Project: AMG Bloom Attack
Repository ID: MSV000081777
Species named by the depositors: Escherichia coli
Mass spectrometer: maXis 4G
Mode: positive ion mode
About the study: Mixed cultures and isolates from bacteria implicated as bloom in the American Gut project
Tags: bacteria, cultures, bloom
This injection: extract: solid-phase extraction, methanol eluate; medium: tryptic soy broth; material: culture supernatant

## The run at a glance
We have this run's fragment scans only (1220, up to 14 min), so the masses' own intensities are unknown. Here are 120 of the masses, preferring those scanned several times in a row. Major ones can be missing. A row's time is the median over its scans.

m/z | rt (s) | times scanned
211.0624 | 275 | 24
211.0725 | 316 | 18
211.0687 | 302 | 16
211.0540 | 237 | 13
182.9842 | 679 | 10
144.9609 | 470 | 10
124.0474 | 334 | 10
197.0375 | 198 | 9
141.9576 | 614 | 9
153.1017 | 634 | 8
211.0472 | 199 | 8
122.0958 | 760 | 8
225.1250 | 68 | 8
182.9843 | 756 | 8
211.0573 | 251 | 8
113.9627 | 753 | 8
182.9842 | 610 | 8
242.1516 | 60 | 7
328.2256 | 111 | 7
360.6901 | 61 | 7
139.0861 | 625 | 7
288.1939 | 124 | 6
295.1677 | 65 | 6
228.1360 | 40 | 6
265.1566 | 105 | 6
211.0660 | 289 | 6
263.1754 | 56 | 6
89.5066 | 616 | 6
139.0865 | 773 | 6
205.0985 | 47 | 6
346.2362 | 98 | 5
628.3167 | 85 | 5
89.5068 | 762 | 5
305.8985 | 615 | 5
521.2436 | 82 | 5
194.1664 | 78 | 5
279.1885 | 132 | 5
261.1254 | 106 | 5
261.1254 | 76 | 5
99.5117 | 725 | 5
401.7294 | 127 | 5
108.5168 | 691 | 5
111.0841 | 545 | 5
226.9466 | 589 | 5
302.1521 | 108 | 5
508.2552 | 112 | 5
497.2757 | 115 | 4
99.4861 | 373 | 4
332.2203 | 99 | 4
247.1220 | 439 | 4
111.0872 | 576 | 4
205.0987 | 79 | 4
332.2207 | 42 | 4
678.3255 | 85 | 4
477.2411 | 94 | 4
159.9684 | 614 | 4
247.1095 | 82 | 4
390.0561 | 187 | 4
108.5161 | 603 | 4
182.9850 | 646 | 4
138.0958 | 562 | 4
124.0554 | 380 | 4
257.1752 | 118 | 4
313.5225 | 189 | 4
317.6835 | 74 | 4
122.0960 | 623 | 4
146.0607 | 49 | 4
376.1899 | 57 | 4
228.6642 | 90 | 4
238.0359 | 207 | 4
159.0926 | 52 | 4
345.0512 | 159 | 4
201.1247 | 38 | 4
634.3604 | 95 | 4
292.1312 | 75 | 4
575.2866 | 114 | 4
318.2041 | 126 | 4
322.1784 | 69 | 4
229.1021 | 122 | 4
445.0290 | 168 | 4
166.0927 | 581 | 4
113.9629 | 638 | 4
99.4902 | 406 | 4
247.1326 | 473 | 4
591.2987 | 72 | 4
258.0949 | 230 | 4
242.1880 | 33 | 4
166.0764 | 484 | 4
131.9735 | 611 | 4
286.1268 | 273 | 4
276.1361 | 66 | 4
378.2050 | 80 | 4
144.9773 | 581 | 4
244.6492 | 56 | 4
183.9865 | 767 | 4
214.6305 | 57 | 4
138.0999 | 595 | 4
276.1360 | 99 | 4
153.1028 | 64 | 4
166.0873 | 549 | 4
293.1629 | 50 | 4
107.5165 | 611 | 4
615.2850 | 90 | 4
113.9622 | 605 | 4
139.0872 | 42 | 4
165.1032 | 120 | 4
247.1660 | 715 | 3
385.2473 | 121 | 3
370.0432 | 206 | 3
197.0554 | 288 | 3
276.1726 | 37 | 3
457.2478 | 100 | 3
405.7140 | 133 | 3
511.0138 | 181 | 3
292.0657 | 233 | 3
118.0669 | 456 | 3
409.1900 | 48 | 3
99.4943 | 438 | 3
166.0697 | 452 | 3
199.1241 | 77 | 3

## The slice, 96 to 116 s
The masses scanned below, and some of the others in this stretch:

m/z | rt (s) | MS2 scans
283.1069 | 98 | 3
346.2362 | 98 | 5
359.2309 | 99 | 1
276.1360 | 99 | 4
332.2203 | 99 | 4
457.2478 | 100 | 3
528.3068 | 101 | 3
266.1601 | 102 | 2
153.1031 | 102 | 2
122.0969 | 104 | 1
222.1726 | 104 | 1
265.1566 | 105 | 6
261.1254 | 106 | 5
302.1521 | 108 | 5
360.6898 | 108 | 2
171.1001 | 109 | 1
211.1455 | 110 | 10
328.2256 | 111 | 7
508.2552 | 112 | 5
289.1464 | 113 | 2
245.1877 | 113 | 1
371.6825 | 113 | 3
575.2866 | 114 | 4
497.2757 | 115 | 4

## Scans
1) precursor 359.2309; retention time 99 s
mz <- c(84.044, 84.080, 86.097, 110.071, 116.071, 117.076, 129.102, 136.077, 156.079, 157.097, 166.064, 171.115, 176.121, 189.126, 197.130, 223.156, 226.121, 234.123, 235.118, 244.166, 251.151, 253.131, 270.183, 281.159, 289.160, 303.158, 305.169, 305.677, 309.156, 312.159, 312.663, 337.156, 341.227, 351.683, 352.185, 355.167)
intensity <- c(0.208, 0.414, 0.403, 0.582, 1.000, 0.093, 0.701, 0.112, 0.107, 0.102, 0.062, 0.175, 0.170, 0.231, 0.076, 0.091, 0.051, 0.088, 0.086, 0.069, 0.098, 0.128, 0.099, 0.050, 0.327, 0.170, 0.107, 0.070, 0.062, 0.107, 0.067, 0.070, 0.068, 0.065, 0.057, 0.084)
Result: Ion formula probably C16H31N4O5+. The call may need more than this one scan. Confidence 0.59.
Annotated peaks:
- 281.159 C13H21N4O3+
- 244.166 C11H22N3O3+ (C5H9NO2 lost)
- 226.121 C15H16NO+
- 171.115 C13H15+
- 166.064 C12H8N+
- 157.097 C7H13N2O2+
- 156.079 C11H10N+
- 129.102 C6H13N2O+
- 116.071 C5H10NO2+
- 110.071 C5H8N3+
- 86.097 C5H12N+
- 84.080 C5H10N+
- 84.044 C4H6NO+

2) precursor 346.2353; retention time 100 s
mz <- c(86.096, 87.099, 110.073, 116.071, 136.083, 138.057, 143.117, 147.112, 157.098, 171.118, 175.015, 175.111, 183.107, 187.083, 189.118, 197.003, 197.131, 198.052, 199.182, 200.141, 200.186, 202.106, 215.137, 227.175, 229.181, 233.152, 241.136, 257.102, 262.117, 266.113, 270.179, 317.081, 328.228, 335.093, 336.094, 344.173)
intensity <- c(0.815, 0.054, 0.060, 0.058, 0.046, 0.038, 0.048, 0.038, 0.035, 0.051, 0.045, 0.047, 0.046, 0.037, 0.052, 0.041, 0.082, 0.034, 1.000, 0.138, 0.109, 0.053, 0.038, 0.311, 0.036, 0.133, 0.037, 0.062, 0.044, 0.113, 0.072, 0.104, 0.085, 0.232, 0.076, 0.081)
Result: Likely formula C16H31N3O5 ([M+H]+, ion C16H32N3O5+). A better scan would help confirm this. Confidence 0.92.
Annotated peaks:
- 270.179 C13H24N3O3+ (C3H8O2 lost)
- 233.152 C15H21O2+
- 227.175 C12H23N2O2+ (C4H9NO3 lost)
- 202.106 C9H16NO4+ (C7H16N2O lost)
- 200.141 C14H18N+
- 199.182 C11H23N2O+ (C5H9NO4 lost)
- 197.131 C15H17+
- 175.111 C12H15O+
- 171.118 C13H15+
- 143.117 C7H15N2O+
- 116.071 C5H10NO2+
- 86.096 C5H12N+

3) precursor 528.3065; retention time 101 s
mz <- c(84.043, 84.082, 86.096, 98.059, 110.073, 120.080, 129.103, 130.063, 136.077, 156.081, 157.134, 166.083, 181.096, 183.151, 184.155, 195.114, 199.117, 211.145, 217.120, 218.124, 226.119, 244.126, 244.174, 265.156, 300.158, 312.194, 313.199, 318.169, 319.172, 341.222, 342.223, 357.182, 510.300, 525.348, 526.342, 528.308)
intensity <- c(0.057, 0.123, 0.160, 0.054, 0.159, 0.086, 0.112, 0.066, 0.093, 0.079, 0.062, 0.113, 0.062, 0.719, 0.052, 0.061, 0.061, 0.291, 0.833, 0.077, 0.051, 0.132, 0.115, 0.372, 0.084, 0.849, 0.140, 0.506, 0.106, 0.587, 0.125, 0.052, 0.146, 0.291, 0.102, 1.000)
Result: Small ions: 129.103 C6H13N2O+, 86.096 C5H12N+, 84.082 C5H10N+. No formula scored well. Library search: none.

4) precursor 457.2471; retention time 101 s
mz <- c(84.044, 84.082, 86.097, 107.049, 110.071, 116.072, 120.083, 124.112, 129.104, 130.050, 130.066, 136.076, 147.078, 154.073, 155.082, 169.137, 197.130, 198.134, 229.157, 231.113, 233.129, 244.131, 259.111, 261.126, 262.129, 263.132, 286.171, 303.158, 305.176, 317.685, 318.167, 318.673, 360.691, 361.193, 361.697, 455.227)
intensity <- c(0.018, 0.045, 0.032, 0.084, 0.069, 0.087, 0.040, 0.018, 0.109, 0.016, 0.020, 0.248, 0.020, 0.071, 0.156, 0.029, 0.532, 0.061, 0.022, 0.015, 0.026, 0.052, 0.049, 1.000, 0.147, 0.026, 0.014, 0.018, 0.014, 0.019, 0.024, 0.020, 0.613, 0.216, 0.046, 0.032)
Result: Tentatively Mabetailiamide, CC(C)C1NC(=O)C2CCCN2C(=O)C(Cc2ccc(O)cc2)NC(=O)C2CCCN2C1=O or a related isomer (C24H32N4O5, [M+H]+). Confidence 0.54. Class: Carboxylic acids and derivatives.
Annotated peaks:
- 361.193 C23H25N2O2+
- 261.126 C19H17O+ (C5H16N4O4 lost)
- 155.082 C7H11N2O2+
- 136.076 C8H10NO+
- 116.072 C5H10NO2+
- 110.071 C5H8N3+
- 107.049 C7H7O+
- 84.082 C5H10N+

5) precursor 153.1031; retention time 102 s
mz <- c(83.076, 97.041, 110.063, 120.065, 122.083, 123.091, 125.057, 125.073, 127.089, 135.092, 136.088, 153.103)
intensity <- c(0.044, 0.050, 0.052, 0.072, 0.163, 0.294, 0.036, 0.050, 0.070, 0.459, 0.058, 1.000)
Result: Likely formula C8H12N2O ([M+H]+, ion C8H13N2O+). Confidence 0.93. Class: Diazines. A better scan would help confirm this.
Possible structures for C8H12N2O [M+H]+ (probability):
- 2-(3,6-dimethylpyrazin-2-yl)ethanol, Cc1cnc(C)c(CCO)n1: 18%
- Cc1cnc(CCO)c(C)n1 (in silico): 5%
- 2-(5,6-dimethylpyrazin-2-yl)ethanol, Cc1ncc(CCO)nc1C: 3%
- other: 74%
Annotated peaks:
- 153.103 C8H13N2O+ (precursor)
- 135.092 C8H11N2+ (H2O lost)
- 123.091 C7H11N2+ (CH2O lost)

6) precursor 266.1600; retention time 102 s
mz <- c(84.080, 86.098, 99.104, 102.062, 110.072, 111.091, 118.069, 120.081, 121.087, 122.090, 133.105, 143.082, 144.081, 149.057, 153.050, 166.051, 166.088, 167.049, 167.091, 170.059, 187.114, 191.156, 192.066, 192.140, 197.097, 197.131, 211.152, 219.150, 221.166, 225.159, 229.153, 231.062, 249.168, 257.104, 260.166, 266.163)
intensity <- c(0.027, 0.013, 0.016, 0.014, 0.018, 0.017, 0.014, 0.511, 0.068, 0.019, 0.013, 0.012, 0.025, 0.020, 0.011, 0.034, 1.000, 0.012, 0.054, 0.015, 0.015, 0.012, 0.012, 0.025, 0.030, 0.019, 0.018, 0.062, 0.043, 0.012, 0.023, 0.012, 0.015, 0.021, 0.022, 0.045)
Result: Tentative formulas, best first: C11H24NO6+ 0.41. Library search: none.

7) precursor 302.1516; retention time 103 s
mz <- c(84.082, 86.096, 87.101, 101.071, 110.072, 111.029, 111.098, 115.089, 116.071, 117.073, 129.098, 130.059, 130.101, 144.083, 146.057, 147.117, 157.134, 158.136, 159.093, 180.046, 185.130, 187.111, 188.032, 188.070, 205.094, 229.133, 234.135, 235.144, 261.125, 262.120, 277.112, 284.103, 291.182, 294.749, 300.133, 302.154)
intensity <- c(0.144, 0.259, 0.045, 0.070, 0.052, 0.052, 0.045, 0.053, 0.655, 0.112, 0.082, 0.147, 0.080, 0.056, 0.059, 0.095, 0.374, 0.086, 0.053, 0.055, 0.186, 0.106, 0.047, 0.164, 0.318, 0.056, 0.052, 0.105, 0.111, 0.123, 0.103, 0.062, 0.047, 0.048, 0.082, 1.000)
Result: Small ions: 147.117 C11H15+, 116.071 C5H10NO2+, 101.071 C4H9N2O+, 86.096 C5H12N+, 84.082 C5H10N+. No formula scored well. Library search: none.

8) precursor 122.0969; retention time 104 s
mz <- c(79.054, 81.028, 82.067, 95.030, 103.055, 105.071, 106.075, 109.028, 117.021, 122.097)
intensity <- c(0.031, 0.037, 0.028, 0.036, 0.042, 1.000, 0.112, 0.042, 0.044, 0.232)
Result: Ion formula C8H12N+; adduct and structure open. Confidence 0.98. Class: Benzene and substituted derivatives. A better scan would help confirm this.
Annotated peaks:
- 122.097 C8H12N+ (precursor)
- 105.071 C8H9+ (NH3 lost)

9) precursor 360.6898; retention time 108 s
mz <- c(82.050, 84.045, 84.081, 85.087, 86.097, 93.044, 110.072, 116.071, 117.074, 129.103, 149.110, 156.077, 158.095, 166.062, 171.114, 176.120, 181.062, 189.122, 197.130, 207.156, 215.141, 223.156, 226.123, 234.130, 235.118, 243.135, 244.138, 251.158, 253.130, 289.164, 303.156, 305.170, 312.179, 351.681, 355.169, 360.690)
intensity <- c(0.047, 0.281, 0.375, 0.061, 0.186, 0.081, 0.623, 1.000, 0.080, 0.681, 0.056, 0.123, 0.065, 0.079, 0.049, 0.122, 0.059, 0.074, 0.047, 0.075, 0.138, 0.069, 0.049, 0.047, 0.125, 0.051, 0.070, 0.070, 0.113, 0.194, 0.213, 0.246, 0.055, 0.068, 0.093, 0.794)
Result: Small ions: 129.103 C6H13N2O+, 116.071 C5H10NO2+, 86.097 C5H12N+, 84.081 C5H10N+, 84.045 C4H6NO+. No formula scored well. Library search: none.

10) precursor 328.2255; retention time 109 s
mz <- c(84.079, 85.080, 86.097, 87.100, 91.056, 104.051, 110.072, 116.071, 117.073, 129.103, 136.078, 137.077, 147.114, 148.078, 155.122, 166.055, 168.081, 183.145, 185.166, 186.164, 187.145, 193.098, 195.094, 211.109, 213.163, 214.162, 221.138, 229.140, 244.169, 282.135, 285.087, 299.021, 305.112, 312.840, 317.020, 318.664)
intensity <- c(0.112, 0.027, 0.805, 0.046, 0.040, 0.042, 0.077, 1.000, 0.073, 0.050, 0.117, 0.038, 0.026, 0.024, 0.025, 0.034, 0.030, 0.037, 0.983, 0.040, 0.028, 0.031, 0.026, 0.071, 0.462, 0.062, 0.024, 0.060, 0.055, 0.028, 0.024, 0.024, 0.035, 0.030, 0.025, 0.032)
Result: Likely formula C16H29N3O4 ([M+H]+, ion C16H30N3O4+). Confidence 0.94. Class: Carboxylic acids and derivatives.
Possible structures for C16H29N3O4 [M+H]+ (probability):
- Ile-Val-Pro, CCC(C)C(N)C(=O)NC(C(=O)N1CCCC1C(=O)O)C(C)C: 10%
- Val-Ile-Pro, CCC(C)C(NC(=O)C(N)C(C)C)C(=O)N1CCCC1C(=O)O: 8%
- Leu-Val-Pro, CC(C)CC(N)C(=O)NC(C(=O)N1CCCC1C(=O)O)C(C)C: 6%
- Val-Leu-Pro, CC(C)CC(NC(=O)C(N)C(C)C)C(=O)N1CCCC1C(=O)O: 4%
- other: 72%
Annotated peaks:
- 185.166 C10H21N2O+ (C6H9NO3 lost)
- 129.103 C6H13N2O+ (C10H17NO3 lost)
- 116.071 C5H10NO2+
- 110.072 C5H8N3+
- 104.051 C7H6N+
- 86.097 C5H12N+

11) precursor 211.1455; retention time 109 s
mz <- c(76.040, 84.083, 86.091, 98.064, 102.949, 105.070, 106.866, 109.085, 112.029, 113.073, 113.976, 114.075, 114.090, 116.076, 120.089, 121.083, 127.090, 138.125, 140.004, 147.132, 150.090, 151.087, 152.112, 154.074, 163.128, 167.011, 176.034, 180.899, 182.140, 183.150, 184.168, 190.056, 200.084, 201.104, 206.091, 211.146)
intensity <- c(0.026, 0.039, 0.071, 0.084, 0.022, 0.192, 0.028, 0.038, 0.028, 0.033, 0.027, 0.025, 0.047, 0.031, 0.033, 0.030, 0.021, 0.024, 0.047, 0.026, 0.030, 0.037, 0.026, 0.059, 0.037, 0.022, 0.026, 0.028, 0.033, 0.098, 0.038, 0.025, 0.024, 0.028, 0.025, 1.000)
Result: Ion formula C11H19N2O2+; adduct and structure open. A better scan would help confirm this.

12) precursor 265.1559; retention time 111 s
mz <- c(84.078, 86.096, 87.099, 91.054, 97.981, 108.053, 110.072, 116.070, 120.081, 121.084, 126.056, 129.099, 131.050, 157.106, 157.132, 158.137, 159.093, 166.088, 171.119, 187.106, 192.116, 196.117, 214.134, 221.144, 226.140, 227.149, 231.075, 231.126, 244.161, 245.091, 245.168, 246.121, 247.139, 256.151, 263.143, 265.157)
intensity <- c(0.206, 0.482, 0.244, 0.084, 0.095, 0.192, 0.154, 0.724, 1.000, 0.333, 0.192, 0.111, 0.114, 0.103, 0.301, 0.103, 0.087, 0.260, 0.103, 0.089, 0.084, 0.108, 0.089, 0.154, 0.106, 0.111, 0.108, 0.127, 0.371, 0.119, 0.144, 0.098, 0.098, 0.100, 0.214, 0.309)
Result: Likely formula C14H20N2O3 ([M+H]+, ion C14H21N2O3+). Confidence 0.77.
Annotated peaks:
- 265.157 C14H21N2O3+ (precursor)
- 187.106 C8H15N2O3+ (C6H6 lost)
- 159.093 C10H11N2+ (C4H10O3 lost)
- 157.132 C8H17N2O+ (C6H4O2 lost)
- 131.050 C9H7O+ (C5H14N2O2 lost)
- 126.056 C6H8NO2+ (C8H13NO lost)
- 120.081 C8H10N+ (C6H11NO3 lost)
- 116.070 C5H10NO2+ (C9H11NO lost)
- 91.054 C7H7+ (C7H14N2O3 lost)
- 86.096 C5H12N+ (C9H9NO3 lost)

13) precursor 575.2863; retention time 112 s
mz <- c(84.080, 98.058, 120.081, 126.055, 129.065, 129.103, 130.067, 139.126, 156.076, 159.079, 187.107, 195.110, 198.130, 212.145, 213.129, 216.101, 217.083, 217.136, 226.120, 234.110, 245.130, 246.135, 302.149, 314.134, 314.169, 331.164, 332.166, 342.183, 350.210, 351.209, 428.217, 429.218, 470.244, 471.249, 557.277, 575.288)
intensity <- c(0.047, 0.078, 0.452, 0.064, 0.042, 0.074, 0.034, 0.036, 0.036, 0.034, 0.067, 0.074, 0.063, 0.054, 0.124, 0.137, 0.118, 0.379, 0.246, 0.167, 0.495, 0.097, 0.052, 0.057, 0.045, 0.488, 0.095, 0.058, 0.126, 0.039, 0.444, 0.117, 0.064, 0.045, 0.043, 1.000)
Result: Small ions: 120.081 C8H10N+, 84.080 C5H10N+. No formula scored well. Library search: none.

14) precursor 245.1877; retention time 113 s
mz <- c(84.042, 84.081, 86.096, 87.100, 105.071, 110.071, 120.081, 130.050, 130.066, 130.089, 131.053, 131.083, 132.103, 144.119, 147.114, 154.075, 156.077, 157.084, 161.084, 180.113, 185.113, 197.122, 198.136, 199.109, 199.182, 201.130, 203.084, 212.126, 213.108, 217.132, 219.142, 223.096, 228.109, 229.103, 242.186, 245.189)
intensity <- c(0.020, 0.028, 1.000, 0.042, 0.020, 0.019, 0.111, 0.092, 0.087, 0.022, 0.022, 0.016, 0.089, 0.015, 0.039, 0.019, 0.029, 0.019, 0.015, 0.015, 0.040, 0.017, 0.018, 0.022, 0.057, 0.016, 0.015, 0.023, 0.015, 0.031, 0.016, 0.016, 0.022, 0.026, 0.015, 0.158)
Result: Likely H-Ile-Leu-OH, CCC(C)C(N)C(=O)NC(CC(C)C)C(=O)O or a close isomer (C12H24N2O3, [M+H]+). Confidence 0.75. Class: Carboxylic acids and derivatives.
Annotated peaks:
- 199.182 C11H23N2O+ (CH2O2 lost)
- 130.066 C9H8N+
- 130.050 C5H8NO3+ (C7H17N lost)
- 120.081 C8H10N+
- 86.096 C5H12N+ (C7H13NO3 lost)

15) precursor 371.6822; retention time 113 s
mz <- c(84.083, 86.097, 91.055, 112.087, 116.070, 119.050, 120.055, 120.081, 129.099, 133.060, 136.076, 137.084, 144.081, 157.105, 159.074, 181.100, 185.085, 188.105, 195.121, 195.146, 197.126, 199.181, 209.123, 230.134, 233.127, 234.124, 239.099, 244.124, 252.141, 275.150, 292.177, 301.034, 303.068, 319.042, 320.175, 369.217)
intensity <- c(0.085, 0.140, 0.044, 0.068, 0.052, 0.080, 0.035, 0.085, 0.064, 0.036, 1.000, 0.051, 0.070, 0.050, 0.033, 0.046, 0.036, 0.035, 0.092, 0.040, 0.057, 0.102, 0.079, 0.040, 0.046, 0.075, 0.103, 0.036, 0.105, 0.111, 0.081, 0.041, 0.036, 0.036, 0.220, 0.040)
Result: Small ions: 144.081 C10H10N+, 116.070 C5H10NO2+, 86.097 C5H12N+. No formula scored well. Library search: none.

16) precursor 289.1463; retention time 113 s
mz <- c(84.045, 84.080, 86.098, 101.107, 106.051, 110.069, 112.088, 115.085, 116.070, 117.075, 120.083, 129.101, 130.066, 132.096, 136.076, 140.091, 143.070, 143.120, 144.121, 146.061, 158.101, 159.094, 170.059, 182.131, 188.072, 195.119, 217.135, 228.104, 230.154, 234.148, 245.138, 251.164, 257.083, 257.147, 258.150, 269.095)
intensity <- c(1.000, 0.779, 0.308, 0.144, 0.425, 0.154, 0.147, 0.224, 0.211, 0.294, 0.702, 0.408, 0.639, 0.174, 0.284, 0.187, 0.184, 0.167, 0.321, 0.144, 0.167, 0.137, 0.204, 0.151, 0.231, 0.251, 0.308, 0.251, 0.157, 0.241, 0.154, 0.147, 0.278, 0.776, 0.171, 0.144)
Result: Ion formula probably C15H18FN4O+. Confidence 0.58.
Possible structures for C15H17FN4O [M+H]+ (probability):
- CN(C)CCCNc1oc(-c2ccccc2F)nc1C#N: 38%
- other: 62%
Annotated peaks:
- 245.138 C13H17N4O+ (C2HF lost)
- 217.135 C13H17N2O+ (C2HFN2 lost)
- 195.119 C12H16FO+ (C3H2N4 lost)
- 170.059 C11H8NO+ (C4H10FN3 lost)
- 159.094 C7H12FN2O+ (C8H6N2 lost)
- 146.061 C9H8NO+ (C6H10FN3 lost)
- 136.076 C8H10NO+ (C7H8FN3 lost)
- 129.101 C6H13N2O+ (C9H5FN2 lost)
- 120.083 C5H11FNO+ (C10H7N3 lost)
- 115.085 C5H11N2O+ (C10H7FN2 lost)
- 112.088 C5H10N3+ (C10H8FNO lost)
- 101.107 C5H13N2+ (C10H5FN2O lost)
- 84.080 C5H10N+
- 84.045 C4H6NO+

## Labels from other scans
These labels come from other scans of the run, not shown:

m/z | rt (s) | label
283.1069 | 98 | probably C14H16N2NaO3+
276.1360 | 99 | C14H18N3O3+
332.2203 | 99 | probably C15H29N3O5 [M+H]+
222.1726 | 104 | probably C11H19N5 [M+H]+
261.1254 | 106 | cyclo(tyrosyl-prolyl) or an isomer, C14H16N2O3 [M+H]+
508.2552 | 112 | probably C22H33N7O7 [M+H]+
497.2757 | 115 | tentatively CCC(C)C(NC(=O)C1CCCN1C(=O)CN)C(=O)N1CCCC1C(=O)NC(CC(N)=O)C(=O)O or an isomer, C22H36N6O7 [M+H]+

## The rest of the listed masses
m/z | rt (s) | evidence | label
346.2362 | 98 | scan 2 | probably C16H31N3O5 [M+H]+
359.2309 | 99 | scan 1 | tentatively C16H31N4O5+
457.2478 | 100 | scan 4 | tentatively Mabetailiamide or an isomer, C24H32N4O5 [M+H]+
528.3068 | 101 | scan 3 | not assigned
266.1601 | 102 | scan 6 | not assigned
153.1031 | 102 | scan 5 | probably C8H12N2O [M+H]+
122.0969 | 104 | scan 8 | probably C8H12N+
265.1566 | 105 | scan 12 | probably C14H20N2O3 [M+H]+
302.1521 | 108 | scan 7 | not assigned
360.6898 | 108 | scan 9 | not assigned
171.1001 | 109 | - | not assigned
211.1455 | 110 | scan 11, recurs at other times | probably C11H19N2O2+ (perhaps background, or a peak's tail)
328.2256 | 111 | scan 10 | probably C16H29N3O4 [M+H]+
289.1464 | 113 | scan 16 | tentatively C15H18FN4O+
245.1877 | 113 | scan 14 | likely H-Ile-Leu-OH or an isomer, C12H24N2O3 [M+H]+
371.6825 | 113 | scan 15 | not assigned
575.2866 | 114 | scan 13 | not assigned